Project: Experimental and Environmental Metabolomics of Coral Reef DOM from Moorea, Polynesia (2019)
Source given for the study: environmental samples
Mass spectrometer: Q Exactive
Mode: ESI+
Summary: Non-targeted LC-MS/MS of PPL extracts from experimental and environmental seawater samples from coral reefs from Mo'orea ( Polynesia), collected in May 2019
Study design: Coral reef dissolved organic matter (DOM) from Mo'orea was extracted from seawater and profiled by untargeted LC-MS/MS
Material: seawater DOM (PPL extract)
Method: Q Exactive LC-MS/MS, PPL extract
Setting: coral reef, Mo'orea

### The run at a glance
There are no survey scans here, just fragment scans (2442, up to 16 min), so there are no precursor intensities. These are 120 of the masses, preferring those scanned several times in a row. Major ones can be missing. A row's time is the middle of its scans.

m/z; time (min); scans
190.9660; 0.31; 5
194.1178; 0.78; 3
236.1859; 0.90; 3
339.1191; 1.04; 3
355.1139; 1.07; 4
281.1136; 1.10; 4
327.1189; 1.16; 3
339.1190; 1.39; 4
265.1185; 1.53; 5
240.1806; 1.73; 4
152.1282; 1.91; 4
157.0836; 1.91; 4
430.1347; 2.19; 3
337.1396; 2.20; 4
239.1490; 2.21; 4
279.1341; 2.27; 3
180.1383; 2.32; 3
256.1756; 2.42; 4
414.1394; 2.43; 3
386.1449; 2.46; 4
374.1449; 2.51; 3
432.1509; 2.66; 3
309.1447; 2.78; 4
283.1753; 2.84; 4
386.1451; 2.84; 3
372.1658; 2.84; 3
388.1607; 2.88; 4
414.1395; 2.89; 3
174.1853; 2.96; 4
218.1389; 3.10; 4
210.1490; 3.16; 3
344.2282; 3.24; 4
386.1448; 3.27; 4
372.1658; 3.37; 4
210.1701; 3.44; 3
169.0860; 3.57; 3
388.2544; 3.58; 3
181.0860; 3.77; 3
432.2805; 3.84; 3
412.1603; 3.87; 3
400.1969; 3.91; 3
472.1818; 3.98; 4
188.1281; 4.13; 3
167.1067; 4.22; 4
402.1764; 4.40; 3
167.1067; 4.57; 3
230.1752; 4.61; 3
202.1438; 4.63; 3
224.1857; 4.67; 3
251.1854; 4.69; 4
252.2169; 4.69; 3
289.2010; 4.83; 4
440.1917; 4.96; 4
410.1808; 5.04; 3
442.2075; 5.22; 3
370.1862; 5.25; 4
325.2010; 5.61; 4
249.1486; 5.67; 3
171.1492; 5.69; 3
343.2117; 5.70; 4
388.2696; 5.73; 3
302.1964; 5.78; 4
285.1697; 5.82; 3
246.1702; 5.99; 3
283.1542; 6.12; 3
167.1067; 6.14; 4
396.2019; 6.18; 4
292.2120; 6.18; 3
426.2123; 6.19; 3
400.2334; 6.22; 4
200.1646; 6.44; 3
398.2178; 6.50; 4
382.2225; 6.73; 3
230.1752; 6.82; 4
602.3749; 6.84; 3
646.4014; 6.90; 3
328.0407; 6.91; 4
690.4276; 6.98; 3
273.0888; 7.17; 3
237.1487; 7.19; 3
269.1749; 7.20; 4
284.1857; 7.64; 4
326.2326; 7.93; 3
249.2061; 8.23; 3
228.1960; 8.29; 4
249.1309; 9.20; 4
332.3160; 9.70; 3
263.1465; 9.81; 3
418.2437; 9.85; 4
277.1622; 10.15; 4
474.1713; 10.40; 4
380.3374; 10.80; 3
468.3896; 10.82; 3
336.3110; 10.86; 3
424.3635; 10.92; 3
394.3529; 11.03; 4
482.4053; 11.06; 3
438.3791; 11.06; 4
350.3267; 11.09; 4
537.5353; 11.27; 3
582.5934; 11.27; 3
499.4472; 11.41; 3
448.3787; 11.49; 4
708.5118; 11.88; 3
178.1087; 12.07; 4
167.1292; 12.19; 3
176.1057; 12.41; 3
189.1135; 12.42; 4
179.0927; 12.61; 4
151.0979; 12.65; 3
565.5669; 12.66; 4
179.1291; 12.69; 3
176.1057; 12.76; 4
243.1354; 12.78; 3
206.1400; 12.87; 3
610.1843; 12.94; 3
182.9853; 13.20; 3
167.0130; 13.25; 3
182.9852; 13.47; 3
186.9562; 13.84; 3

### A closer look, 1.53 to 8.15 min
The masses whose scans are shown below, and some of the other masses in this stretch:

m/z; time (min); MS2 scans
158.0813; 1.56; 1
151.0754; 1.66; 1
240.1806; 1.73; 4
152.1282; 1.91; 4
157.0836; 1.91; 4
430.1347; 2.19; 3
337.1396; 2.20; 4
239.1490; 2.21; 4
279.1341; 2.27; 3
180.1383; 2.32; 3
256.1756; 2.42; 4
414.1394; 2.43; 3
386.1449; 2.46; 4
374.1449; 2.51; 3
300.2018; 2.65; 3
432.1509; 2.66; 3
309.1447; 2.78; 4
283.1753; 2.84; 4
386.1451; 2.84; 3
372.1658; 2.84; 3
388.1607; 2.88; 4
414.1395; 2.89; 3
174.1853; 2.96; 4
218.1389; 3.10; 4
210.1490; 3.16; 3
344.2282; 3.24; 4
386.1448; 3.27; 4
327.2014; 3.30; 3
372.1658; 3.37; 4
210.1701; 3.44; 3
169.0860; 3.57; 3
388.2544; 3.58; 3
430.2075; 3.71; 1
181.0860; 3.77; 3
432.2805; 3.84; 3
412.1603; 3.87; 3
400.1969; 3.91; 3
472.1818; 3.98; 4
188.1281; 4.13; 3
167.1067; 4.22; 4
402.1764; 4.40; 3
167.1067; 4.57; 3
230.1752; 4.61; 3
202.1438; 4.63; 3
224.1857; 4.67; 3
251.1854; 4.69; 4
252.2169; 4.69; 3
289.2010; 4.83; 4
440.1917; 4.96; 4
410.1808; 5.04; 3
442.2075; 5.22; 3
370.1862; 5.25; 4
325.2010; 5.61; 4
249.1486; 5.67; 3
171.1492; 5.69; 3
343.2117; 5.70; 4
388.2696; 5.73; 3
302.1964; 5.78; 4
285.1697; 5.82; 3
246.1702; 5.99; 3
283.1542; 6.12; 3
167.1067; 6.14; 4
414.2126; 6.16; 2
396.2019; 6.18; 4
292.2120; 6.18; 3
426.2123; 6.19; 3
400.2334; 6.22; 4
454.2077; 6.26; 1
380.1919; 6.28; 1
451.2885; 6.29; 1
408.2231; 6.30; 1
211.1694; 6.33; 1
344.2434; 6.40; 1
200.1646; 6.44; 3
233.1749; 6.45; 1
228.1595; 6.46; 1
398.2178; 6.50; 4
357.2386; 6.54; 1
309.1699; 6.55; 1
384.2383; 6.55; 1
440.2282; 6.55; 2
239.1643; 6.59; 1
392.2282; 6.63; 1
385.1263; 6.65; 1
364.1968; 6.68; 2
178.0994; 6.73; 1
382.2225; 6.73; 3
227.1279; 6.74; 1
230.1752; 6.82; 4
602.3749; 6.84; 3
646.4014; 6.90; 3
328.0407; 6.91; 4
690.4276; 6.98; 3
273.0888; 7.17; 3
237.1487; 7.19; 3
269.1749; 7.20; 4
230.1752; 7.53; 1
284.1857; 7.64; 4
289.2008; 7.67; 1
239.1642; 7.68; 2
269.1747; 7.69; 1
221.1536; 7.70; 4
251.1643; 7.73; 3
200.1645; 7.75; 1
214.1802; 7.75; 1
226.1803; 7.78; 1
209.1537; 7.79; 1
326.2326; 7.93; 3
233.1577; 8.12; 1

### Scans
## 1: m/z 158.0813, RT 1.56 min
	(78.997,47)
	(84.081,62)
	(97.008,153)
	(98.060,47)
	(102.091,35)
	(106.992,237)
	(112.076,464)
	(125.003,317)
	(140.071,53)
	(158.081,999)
The ion is C7H12NO3+.

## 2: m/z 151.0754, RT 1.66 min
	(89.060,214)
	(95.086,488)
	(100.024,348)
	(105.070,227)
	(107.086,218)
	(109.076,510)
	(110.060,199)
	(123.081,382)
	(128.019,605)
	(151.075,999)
The ion is C9H11O2+.

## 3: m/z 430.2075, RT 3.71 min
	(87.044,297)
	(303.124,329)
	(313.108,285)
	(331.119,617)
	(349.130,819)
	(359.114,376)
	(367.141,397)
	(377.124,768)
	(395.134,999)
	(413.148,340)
Reads as metal adduct ion.

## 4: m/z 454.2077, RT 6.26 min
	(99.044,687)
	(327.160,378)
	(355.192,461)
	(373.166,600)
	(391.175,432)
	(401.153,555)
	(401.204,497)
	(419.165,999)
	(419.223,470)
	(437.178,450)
The ion is C22H32NO9+.
Peaks:
m/z 99.044 C5H7O2+
m/z 327.160 C20H23O4+
m/z 373.166 C21H25O6+
m/z 391.175 C21H27O7+ loss of CH5NO2
m/z 401.204 C19H31NO8+•

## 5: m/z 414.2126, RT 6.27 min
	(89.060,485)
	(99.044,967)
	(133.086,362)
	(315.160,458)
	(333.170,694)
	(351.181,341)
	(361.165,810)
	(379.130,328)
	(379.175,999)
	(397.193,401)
Ion C20H32NO8+, likely [M+NH4]+ of C20H28O8; structure open. A better scan would help confirm this.
Peaks:
m/z 89.060 C4H9O2+
m/z 99.044 C5H7O2+
m/z 133.086 C6H13O3+
m/z 315.160 C19H23O4+
m/z 333.170 C19H25O5+
m/z 351.181 C19H27O6+ loss of CH5NO2
m/z 361.165 C20H25O6+ loss of 2 H2O + NH3
m/z 379.175 C20H27O7+ loss of H2O + NH3

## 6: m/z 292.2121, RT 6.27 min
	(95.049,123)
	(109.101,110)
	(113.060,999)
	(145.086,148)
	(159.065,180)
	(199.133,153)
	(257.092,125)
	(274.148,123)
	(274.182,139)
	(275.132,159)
Best ion formula, uncertain: C14H30NO5+. A better scan would help confirm this.
Peaks:
m/z 95.049 C6H7O+
m/z 109.101 C8H13+
m/z 113.060 C6H9O2+
m/z 145.086 C7H13O3+
m/z 159.065 C7H11O4+
m/z 199.133 C11H19O3+

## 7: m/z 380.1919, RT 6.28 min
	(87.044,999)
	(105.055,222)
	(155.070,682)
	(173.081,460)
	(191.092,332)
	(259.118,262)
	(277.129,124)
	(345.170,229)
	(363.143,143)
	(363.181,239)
Tentatively CC(O)CC(=O)OC(C)CC(=O)OC(C)CC(=O)OC(C)CC(=O)O (C16H26O9, [M+NH4]+). Likely class: Carboxylic acids and derivatives.
Peaks:
m/z 87.044 C4H7O2+
m/z 105.055 C4H9O3+
m/z 155.070 C8H11O3+
m/z 173.081 C8H13O4+
m/z 191.092 C8H15O5+
m/z 259.118 C12H19O6+
m/z 277.129 C12H21O7+
Chance of each structure for C16H26O9 [M+NH4]+:
CC(O)CC(=O)OC(C)CC(=O)OC(C)CC(=O)OC(C)CC(=O)O, p=69%
none of these, p=31%

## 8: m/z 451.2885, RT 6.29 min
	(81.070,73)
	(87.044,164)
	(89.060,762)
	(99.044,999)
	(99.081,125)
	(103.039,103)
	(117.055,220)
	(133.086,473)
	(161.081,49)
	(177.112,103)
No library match. No confident formula. By mass alone: 133.086 C6H13O3+, 117.055 C5H9O3+, 103.039 C4H7O3+, 99.081 C6H11O+, 99.044 C5H7O2+, 89.060 C4H9O2+, 87.044 C4H7O2+, 81.070 C6H9+. Often a marker: 133.086 (polyethylene glycol unit), 89.060 (polyethylene glycol unit); isomers are possible.

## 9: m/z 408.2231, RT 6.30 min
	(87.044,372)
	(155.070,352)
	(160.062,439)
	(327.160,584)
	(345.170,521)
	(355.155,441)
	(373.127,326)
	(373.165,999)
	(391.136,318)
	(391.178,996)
The ion is C18H34NO9+. A better scan would help confirm this. Some main peaks are unassigned, so the spectrum may be mixed.

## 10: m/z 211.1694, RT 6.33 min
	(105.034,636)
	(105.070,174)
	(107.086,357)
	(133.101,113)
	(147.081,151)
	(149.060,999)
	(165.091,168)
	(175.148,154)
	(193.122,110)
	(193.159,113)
Ion C13H23O2+, likely [M+H]+ of C13H22O2; structure open.

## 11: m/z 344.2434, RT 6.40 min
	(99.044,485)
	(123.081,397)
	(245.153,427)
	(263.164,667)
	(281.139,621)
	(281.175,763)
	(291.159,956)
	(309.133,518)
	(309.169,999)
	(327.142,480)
Ion C18H34NO5+, likely [M+NH4]+ of C18H30O5; structure open. A better scan would help confirm this.
Peaks:
m/z 99.044 C5H7O2+
m/z 123.081 C8H11O+
m/z 245.153 C16H21O2+
m/z 263.164 C16H23O3+
m/z 281.175 C16H25O4+

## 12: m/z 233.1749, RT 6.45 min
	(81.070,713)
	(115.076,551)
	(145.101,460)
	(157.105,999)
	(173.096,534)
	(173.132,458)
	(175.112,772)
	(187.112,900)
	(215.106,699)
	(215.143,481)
The ion is C12H25O4+. A better scan would help confirm this.

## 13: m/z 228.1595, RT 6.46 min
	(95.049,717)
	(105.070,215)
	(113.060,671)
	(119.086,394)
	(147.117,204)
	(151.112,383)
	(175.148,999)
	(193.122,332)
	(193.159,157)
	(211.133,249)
Ion C12H22NO3+, likely [M+NH4]+ of C12H18O3; structure open.
Peaks:
m/z 95.049 C6H7O+
m/z 105.070 C8H9+
m/z 113.060 C6H9O2+
m/z 119.086 C9H11+
m/z 147.117 C11H15+
m/z 151.112 C10H15O+ loss of C2H7NO2
m/z 193.122 C12H17O2+ loss of H2O + NH3
m/z 211.133 C12H19O3+ loss of NH3

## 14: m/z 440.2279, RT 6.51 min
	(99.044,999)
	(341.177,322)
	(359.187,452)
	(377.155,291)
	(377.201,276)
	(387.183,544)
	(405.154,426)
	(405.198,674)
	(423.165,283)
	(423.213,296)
The ion is C22H34NO8+. A better scan would help confirm this.

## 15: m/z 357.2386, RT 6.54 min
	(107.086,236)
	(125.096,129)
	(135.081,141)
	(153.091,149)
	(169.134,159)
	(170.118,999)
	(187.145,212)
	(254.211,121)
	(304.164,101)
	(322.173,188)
Ion C18H33N2O5+, likely [M+H]+ of C18H32N2O5; structure open.
Peaks:
m/z 107.086 C8H11+
m/z 125.096 C8H13O+
m/z 135.081 C9H11O+
m/z 153.091 C9H13O2+
m/z 169.134 C9H17N2O+
m/z 170.118 C9H16NO2+
m/z 187.145 C9H19N2O2+
m/z 254.211 C15H28NO2+
Chance of each structure for C18H32N2O5 [M+H]+:
NC(=O)CCCCCCCC(=O)NC(=O)CCCCCCCC(=O)O (in silico), p=19%
none of these, p=81%

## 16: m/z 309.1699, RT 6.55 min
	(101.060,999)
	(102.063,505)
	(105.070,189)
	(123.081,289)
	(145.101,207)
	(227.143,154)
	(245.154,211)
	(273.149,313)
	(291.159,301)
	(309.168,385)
Ion C17H25O5+, likely [M+H]+ of C17H24O5; structure open.
Peaks:
m/z 101.060 C5H9O2+
m/z 105.070 C8H9+
m/z 123.081 C8H11O+
m/z 145.101 C11H13+
m/z 227.143 C16H19O+
m/z 245.154 C16H21O2+ loss of CH2O2 + H2O
m/z 273.149 C17H21O3+ loss of 2 H2O
m/z 291.159 C17H23O4+ loss of H2O
m/z 309.168 C17H25O5+ precursor

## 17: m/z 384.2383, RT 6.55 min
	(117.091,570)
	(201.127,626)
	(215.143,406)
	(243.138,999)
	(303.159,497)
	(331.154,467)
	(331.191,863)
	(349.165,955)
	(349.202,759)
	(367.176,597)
Ion C20H34NO6+, likely [M+NH4]+ of C20H30O6; structure open.
Peaks:
m/z 117.091 C6H13O2+
m/z 201.127 C14H17O+
m/z 303.159 C18H23O4+
m/z 331.191 C20H27O4+ loss of 2 H2O + NH3
m/z 349.202 C20H29O5+ loss of H2O + NH3

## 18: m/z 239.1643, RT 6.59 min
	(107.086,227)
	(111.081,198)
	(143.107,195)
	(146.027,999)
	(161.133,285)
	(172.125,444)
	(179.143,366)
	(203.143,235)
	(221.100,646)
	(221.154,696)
Ion C14H23O3+, likely [M+H]+ of C14H22O3; structure open.
Peaks:
m/z 107.086 C8H11+
m/z 111.081 C7H11O+
m/z 143.107 C8H15O2+ loss of C6H8O
m/z 161.133 C12H17+ loss of C2H6O3
m/z 172.125 C13H16+•
m/z 179.143 C12H19O+ loss of C2H4O2
m/z 203.143 C14H19O+ loss of 2 H2O
m/z 221.154 C14H21O2+ loss of H2O

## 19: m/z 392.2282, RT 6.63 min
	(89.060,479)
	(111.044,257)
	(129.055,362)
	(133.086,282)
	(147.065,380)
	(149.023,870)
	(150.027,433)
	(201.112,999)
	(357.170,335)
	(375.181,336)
Ion C18H34NO8+, likely [M+NH4]+ of C18H30O8; structure open.
Peaks:
m/z 89.060 C4H9O2+
m/z 111.044 C6H7O2+
m/z 129.055 C6H9O3+
m/z 133.086 C6H13O3+
m/z 147.065 C6H11O4+
m/z 149.023 C8H5O3+
m/z 201.112 C10H17O4+

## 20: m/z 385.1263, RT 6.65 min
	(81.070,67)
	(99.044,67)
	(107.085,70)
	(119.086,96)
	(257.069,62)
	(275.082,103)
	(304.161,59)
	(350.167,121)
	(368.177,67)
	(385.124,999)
Ion C16H26KO8+, likely [M+K]+ of C16H26O8; structure open. Another ion of the same compound would help confirm this.
Peaks:
m/z 81.070 C6H9+
m/z 99.044 C5H7O2+
m/z 107.085 C8H11+
m/z 119.086 C9H11+
m/z 385.124 C16H26KO8+ precursor

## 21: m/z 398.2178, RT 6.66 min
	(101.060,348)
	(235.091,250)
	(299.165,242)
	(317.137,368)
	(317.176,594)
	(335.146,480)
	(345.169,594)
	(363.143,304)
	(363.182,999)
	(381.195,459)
Ion C20H32NO7+, likely [M+NH4]+ of C20H28O7; structure open.

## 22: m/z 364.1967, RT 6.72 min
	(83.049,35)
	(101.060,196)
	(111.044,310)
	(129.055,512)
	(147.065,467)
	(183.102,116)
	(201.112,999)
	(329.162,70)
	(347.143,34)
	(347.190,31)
Appears at about the same time as scan 20, and the two masses fit one molecule, C16H26O8, as [M+K]+ there and [M+NH4]+ here. Tentatively 6-[4-(5-carboxypentanoyloxy)butoxy]-6-oxohexanoic acid, O=C(O)CCCCC(=O)OCCCCOC(=O)CCCCC(=O)O or a related isomer (C16H26O8, [M+NH4]+). Likely class: Carboxylic acids and derivatives.
Peaks:
m/z 101.060 C5H9O2+
m/z 111.044 C6H7O2+
m/z 129.055 C6H9O3+
m/z 147.065 C6H11O4+
m/z 183.102 C10H15O3+
m/z 201.112 C10H17O4+
Chance of each structure for C16H26O8 [M+NH4]+:
6-[4-(5-carboxypentanoyloxy)butoxy]-6-oxohexanoic acid, O=C(O)CCCCC(=O)OCCCCOC(=O)CCCCC(=O)O, p=41%
6-[3-(5-carboxypentanoyloxy)butoxy]-6-oxohexanoic acid, CC(CCOC(=O)CCCCC(=O)O)OC(=O)CCCCC(=O)O, p=15%
none of these, p=44%

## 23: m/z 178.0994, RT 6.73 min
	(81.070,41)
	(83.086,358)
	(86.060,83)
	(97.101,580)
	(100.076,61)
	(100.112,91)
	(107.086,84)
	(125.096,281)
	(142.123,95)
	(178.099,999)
Tentatively 8-chlorooctanamide, NC(=O)CCCCCCCCl (C8H16ClNO, [M+H]+). Likely class: Fatty Acyls.
Peaks:
m/z 81.070 C6H9+
m/z 83.086 C6H11+ loss of C2H6ClNO
m/z 86.060 C4H8NO+ loss of C4H9Cl
m/z 97.101 C7H13+ loss of CH4ClNO
m/z 100.076 C5H10NO+ loss of C3H7Cl
m/z 100.112 C6H14N+ loss of C2H3ClO
m/z 142.123 C8H16NO+ loss of HCl
m/z 178.099 C8H17ClNO+ precursor
Chance of each structure for C8H16ClNO [M+H]+:
8-chlorooctanamide, NC(=O)CCCCCCCCl, p=64%
none of these, p=36%

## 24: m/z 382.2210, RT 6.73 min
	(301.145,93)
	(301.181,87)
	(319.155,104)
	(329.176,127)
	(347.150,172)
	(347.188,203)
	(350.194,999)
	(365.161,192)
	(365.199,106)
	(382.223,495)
Best ion formula, uncertain: C20H32NO6+. A better scan would help confirm this.

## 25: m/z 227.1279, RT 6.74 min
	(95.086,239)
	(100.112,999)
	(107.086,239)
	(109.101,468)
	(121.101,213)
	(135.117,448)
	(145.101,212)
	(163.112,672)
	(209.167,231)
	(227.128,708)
Ion C12H19O4+, likely [M+H]+ of C12H18O4; structure open.
Peaks:
m/z 95.086 C7H11+
m/z 107.086 C8H11+
m/z 109.101 C8H13+
m/z 121.101 C9H13+
m/z 135.117 C10H15+ loss of C2H4O4
m/z 145.101 C11H13+
m/z 163.112 C11H15O+ loss of CH2O2 + H2O
m/z 227.128 C12H19O4+ precursor

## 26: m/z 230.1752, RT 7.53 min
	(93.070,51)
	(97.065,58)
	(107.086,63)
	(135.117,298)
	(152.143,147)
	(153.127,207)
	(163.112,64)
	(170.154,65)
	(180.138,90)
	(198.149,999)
Ion C12H24NO3+, likely [M+H]+ of C12H23NO3; structure open. Likely class: Fatty Acyls.
Peaks:
m/z 93.070 C7H9+
m/z 97.065 C6H9O+
m/z 107.086 C8H11+
m/z 135.117 C10H15+
m/z 152.143 C10H18N+ loss of C2H6O3
m/z 153.127 C10H17O+ loss of C2H7NO2
m/z 163.112 C11H15O+
m/z 170.154 C10H20NO+ loss of C2H4O2
m/z 180.138 C11H18NO+
m/z 198.149 C11H20NO2+ loss of CH4O

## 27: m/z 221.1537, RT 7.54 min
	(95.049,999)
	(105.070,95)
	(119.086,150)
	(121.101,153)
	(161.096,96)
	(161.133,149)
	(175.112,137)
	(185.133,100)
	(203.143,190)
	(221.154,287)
The ion is C14H21O2+.
Peaks:
m/z 95.049 C6H7O+
m/z 105.070 C8H9+
m/z 119.086 C9H11+
m/z 121.101 C9H13+
m/z 161.096 C11H13O+ loss of C3H8O
m/z 161.133 C12H17+ loss of C2H4O2
m/z 175.112 C12H15O+ loss of C2H6O
m/z 185.133 C14H17+ loss of 2 H2O
m/z 203.143 C14H19O+ loss of H2O
m/z 221.154 C14H21O2+ precursor

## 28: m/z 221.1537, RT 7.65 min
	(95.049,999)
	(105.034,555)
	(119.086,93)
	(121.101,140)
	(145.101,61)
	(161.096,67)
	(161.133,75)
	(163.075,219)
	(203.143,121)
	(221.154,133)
The ion is C14H21O2+.
Peaks:
m/z 95.049 C6H7O+
m/z 105.034 C7H5O+
m/z 119.086 C9H11+
m/z 121.101 C9H13+
m/z 145.101 C11H13+ loss of C3H8O2
m/z 161.096 C11H13O+ loss of C3H8O
m/z 161.133 C12H17+ loss of C2H4O2
m/z 163.075 C10H11O2+ loss of C4H10
m/z 203.143 C14H19O+ loss of H2O
m/z 221.154 C14H21O2+ precursor

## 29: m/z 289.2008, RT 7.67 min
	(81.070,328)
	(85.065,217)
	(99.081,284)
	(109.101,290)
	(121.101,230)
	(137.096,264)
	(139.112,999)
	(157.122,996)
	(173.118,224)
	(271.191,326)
The ion is C15H29O5+.
Peaks:
m/z 81.070 C6H9+
m/z 85.065 C5H9O+
m/z 99.081 C6H11O+
m/z 109.101 C8H13+
m/z 121.101 C9H13+
m/z 137.096 C9H13O+
m/z 139.112 C9H15O+
m/z 157.122 C9H17O2+
m/z 173.118 C9H17O3+
m/z 271.191 C15H27O4+ loss of H2O

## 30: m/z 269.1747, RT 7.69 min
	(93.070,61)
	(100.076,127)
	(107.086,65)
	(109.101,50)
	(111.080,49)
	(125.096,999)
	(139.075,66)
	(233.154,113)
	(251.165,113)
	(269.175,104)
The ion is C15H25O4+.
Peaks:
m/z 93.070 C7H9+
m/z 107.086 C8H11+
m/z 109.101 C8H13+
m/z 111.080 C7H11O+
m/z 125.096 C8H13O+
m/z 139.075 C8H11O2+
m/z 233.154 C15H21O2+ loss of 2 H2O
m/z 251.165 C15H23O3+ loss of H2O
m/z 269.175 C15H25O4+ precursor

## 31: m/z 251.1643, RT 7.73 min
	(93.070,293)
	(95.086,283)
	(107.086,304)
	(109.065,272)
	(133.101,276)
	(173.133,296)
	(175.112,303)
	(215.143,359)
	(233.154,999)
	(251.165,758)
Ion C15H23O3+, likely [M+H]+ of C15H22O3; structure open.
Peaks:
m/z 93.070 C7H9+
m/z 95.086 C7H11+
m/z 107.086 C8H11+
m/z 109.065 C7H9O+
m/z 133.101 C10H13+
m/z 173.133 C13H17+ loss of C2H6O3
m/z 175.112 C12H15O+ loss of C3H8O2
m/z 215.143 C15H19O+ loss of 2 H2O
m/z 233.154 C15H21O2+ loss of H2O
m/z 251.165 C15H23O3+ precursor

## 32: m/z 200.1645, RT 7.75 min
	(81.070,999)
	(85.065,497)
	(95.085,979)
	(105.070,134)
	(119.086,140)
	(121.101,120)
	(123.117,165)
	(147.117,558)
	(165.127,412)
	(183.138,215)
The ion is C11H22NO2+.
Peaks:
m/z 81.070 C6H9+
m/z 85.065 C5H9O+
m/z 95.085 C7H11+
m/z 105.070 C8H9+
m/z 119.086 C9H11+
m/z 121.101 C9H13+
m/z 123.117 C9H15+ loss of C2H7NO2
m/z 147.117 C11H15+ loss of 2 H2O + NH3
m/z 165.127 C11H17O+ loss of H2O + NH3
m/z 183.138 C11H19O2+ loss of NH3

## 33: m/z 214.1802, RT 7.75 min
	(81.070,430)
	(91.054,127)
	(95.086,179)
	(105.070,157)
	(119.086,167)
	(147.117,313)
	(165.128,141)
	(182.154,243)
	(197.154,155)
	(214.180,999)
The ion is C12H24NO2+.
Peaks:
m/z 81.070 C6H9+
m/z 91.054 C7H7+
m/z 95.086 C7H11+
m/z 105.070 C8H9+
m/z 119.086 C9H11+
m/z 147.117 C11H15+
m/z 165.128 C11H17O+
m/z 182.154 C11H20NO+ loss of CH4O
m/z 197.154 C12H21O2+ loss of NH3
m/z 214.180 C12H24NO2+ precursor

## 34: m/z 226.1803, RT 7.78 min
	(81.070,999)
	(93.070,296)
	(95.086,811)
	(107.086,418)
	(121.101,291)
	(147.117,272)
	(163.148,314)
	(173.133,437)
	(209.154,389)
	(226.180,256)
The ion is C13H24NO2+.
Peaks:
m/z 81.070 C6H9+
m/z 93.070 C7H9+
m/z 95.086 C7H11+
m/z 107.086 C8H11+
m/z 121.101 C9H13+
m/z 147.117 C11H15+
m/z 163.148 C12H19+ loss of CH5NO2
m/z 173.133 C13H17+ loss of 2 H2O + NH3
m/z 209.154 C13H21O2+ loss of NH3
m/z 226.180 C13H24NO2+ precursor

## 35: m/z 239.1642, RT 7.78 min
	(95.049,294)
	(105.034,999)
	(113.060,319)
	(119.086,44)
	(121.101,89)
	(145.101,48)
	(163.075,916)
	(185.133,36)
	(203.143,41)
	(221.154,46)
The ion is C14H23O3+.
Peaks:
m/z 95.049 C6H7O+
m/z 105.034 C7H5O+
m/z 113.060 C6H9O2+
m/z 119.086 C9H11+
m/z 121.101 C9H13+
m/z 145.101 C11H13+
m/z 203.143 C14H19O+ loss of 2 H2O
m/z 221.154 C14H21O2+ loss of H2O

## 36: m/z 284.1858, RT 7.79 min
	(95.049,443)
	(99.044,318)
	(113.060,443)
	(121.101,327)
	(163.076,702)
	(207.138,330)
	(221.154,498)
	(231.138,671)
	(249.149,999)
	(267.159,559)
Ion C15H26NO4+, likely [M+NH4]+ of C15H22O4; structure open.
Peaks:
m/z 95.049 C6H7O+
m/z 99.044 C5H7O2+
m/z 113.060 C6H9O2+
m/z 121.101 C9H13+
m/z 207.138 C13H19O2+ loss of C2H7NO2
m/z 221.154 C14H21O2+ loss of CH5NO2
m/z 231.138 C15H19O2+ loss of 2 H2O + NH3
m/z 249.149 C15H21O3+ loss of H2O + NH3
m/z 267.159 C15H23O4+ loss of NH3

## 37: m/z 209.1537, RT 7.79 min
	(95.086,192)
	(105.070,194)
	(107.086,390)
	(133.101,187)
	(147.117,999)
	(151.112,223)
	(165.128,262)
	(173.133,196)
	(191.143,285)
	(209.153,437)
The ion is C13H21O2+.
Peaks:
m/z 95.086 C7H11+
m/z 105.070 C8H9+
m/z 107.086 C8H11+
m/z 133.101 C10H13+ loss of C3H8O2
m/z 147.117 C11H15+ loss of C2H6O2
m/z 151.112 C10H15O+ loss of C3H6O
m/z 165.128 C11H17O+ loss of C2H4O
m/z 173.133 C13H17+ loss of 2 H2O
m/z 191.143 C13H19O+ loss of H2O
m/z 209.153 C13H21O2+ precursor

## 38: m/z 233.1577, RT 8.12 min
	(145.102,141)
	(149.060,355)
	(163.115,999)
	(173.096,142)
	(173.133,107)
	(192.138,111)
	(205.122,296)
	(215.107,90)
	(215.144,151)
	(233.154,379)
Best ion formula, uncertain: C12H25O2S+. Another ion of the same compound would help confirm this.

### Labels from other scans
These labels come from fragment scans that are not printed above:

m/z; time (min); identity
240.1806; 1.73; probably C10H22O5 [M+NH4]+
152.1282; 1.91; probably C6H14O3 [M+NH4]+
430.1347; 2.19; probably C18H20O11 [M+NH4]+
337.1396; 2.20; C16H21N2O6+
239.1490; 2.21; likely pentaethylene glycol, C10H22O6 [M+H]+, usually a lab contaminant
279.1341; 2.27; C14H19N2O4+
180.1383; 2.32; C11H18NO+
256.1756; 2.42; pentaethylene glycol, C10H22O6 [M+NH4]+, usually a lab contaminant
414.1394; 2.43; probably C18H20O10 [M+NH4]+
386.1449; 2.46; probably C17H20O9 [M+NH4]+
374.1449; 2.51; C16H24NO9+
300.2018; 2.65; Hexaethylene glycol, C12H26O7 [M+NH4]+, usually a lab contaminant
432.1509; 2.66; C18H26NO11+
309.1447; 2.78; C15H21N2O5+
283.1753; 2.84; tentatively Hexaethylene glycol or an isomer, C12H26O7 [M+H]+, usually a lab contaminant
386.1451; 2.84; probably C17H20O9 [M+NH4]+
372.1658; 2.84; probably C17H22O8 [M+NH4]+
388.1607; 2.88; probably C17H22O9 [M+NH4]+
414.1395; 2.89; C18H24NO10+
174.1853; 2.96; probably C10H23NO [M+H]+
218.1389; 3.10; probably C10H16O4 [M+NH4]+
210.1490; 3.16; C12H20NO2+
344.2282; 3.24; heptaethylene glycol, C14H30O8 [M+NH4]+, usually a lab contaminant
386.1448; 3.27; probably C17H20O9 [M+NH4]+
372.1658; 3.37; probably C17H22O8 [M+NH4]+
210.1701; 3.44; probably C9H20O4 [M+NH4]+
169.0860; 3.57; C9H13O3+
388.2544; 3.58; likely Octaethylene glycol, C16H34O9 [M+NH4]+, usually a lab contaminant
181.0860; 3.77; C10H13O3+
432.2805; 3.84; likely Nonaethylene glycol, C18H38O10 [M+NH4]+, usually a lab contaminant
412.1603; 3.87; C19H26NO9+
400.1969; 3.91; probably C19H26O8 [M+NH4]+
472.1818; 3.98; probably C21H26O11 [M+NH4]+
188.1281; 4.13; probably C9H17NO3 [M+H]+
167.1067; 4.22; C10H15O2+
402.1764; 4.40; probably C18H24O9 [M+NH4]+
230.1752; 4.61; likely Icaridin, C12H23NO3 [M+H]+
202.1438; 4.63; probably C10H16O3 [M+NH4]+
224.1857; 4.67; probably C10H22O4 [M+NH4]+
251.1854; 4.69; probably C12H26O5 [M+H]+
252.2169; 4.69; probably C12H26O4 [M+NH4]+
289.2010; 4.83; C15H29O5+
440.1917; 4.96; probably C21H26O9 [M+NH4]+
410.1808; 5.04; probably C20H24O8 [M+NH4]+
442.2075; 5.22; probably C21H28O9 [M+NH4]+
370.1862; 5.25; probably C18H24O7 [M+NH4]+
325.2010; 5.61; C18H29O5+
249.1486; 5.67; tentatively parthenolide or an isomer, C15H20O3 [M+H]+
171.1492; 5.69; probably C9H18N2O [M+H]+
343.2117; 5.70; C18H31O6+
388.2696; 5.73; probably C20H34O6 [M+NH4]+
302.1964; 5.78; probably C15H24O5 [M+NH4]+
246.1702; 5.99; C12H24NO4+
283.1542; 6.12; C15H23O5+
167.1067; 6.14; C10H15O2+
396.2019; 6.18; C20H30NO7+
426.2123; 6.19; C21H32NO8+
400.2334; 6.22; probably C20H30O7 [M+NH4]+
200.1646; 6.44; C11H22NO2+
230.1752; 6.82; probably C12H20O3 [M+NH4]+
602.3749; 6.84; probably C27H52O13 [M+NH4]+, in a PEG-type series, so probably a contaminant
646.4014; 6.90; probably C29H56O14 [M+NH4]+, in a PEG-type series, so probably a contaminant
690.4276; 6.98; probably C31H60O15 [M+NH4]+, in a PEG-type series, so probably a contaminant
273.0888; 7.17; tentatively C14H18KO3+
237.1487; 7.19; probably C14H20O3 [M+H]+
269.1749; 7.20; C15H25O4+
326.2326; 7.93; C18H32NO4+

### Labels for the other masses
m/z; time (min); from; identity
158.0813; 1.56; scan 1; probably C7H12NO3+
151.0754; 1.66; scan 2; probably C9H11O2+
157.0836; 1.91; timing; probably [M+Na]+ of the molecule that gives 152.1282 (C6H14O3)
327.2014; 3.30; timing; probably [M+H]+ of the molecule that gives 344.2282 (heptaethylene glycol), usually a lab contaminant
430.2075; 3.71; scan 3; probably a metal adduct ion
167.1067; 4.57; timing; probably [M+H-H2O]+ of the molecule that gives 202.1438 (C10H16O3)
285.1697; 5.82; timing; probably [M+H]+ of the molecule that gives 302.1964 (C15H24O5)
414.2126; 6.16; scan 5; probably C20H28O8 [M+NH4]+
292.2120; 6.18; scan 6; tentatively C14H30NO5+
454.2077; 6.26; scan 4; C22H32NO9+
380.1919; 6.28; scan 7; tentatively CC(O)CC(=O)OC(C)CC(=O)OC(C)CC(=O)OC(C)CC(=O)O, C16H26O9 [M+NH4]+
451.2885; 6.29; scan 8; no label
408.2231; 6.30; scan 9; probably C18H34NO9+ (the spectrum may be mixed)
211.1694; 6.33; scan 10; probably C13H22O2 [M+H]+
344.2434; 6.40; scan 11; probably C18H30O5 [M+NH4]+
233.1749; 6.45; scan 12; probably C12H25O4+
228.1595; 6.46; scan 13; probably C12H18O3 [M+NH4]+
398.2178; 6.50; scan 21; probably C20H28O7 [M+NH4]+
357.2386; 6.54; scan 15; probably C18H32N2O5 [M+H]+
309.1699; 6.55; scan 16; probably C17H24O5 [M+H]+
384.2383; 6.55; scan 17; probably C20H30O6 [M+NH4]+
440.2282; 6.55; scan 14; probably C22H34NO8+
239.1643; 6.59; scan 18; probably C14H22O3 [M+H]+
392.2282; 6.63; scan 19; probably C18H30O8 [M+NH4]+
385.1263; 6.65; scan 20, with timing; probably [M+K]+ of the molecule that gives 364.1968 (C16H26O8), usually a lab contaminant
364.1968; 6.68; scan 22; tentatively 6-[4-(5-carboxypentanoyloxy)butoxy]-6-oxohexanoic acid or an isomer, C16H26O8 [M+NH4]+, usually a lab contaminant
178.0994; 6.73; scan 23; tentatively 8-chlorooctanamide, C8H16ClNO [M+H]+
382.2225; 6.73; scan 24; tentatively C20H32NO6+
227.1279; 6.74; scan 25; probably C12H18O4 [M+H]+
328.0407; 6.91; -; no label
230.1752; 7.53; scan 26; probably C12H23NO3 [M+H]+
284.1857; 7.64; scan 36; probably C15H22O4 [M+NH4]+
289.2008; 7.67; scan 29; C15H29O5+
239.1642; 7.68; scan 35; C14H23O3+
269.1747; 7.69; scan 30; C15H25O4+
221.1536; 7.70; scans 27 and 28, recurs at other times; C14H21O2+ (perhaps background, or a peak's tail)
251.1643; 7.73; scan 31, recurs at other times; probably C15H22O3 [M+H]+ (perhaps background, or a peak's tail)
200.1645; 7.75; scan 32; C11H22NO2+
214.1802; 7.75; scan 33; C12H24NO2+
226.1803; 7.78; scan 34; C13H24NO2+
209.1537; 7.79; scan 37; C13H21O2+
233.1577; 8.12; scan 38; tentatively C12H25O2S+

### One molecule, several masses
- At 1.91 min, 2 masses probably come from one molecule, C6H14O3: 152.1282 [M+NH4]+ and 157.0836 [M+Na]+.
- At 3.24 min, 2 masses probably come from one molecule, heptaethylene glycol (C14H30O8), usually a lab contaminant: 344.2282 [M+NH4]+ and 327.2014 [M+H]+.
- At 4.63 min, 2 masses probably come from one molecule, C10H16O3: 202.1438 [M+NH4]+ and 167.1067 [M+H-H2O]+.
- At 5.78 min, 2 masses probably come from one molecule, C15H24O5: 302.1964 [M+NH4]+ and 285.1697 [M+H]+.
- At 6.68 min, 2 masses probably come from one molecule, tentatively 6-[4-(5-carboxypentanoyloxy)butoxy]-6-oxohexanoic acid or an isomer (C16H26O8), usually a lab contaminant: 364.1968 [M+NH4]+ and 385.1263 [M+K]+.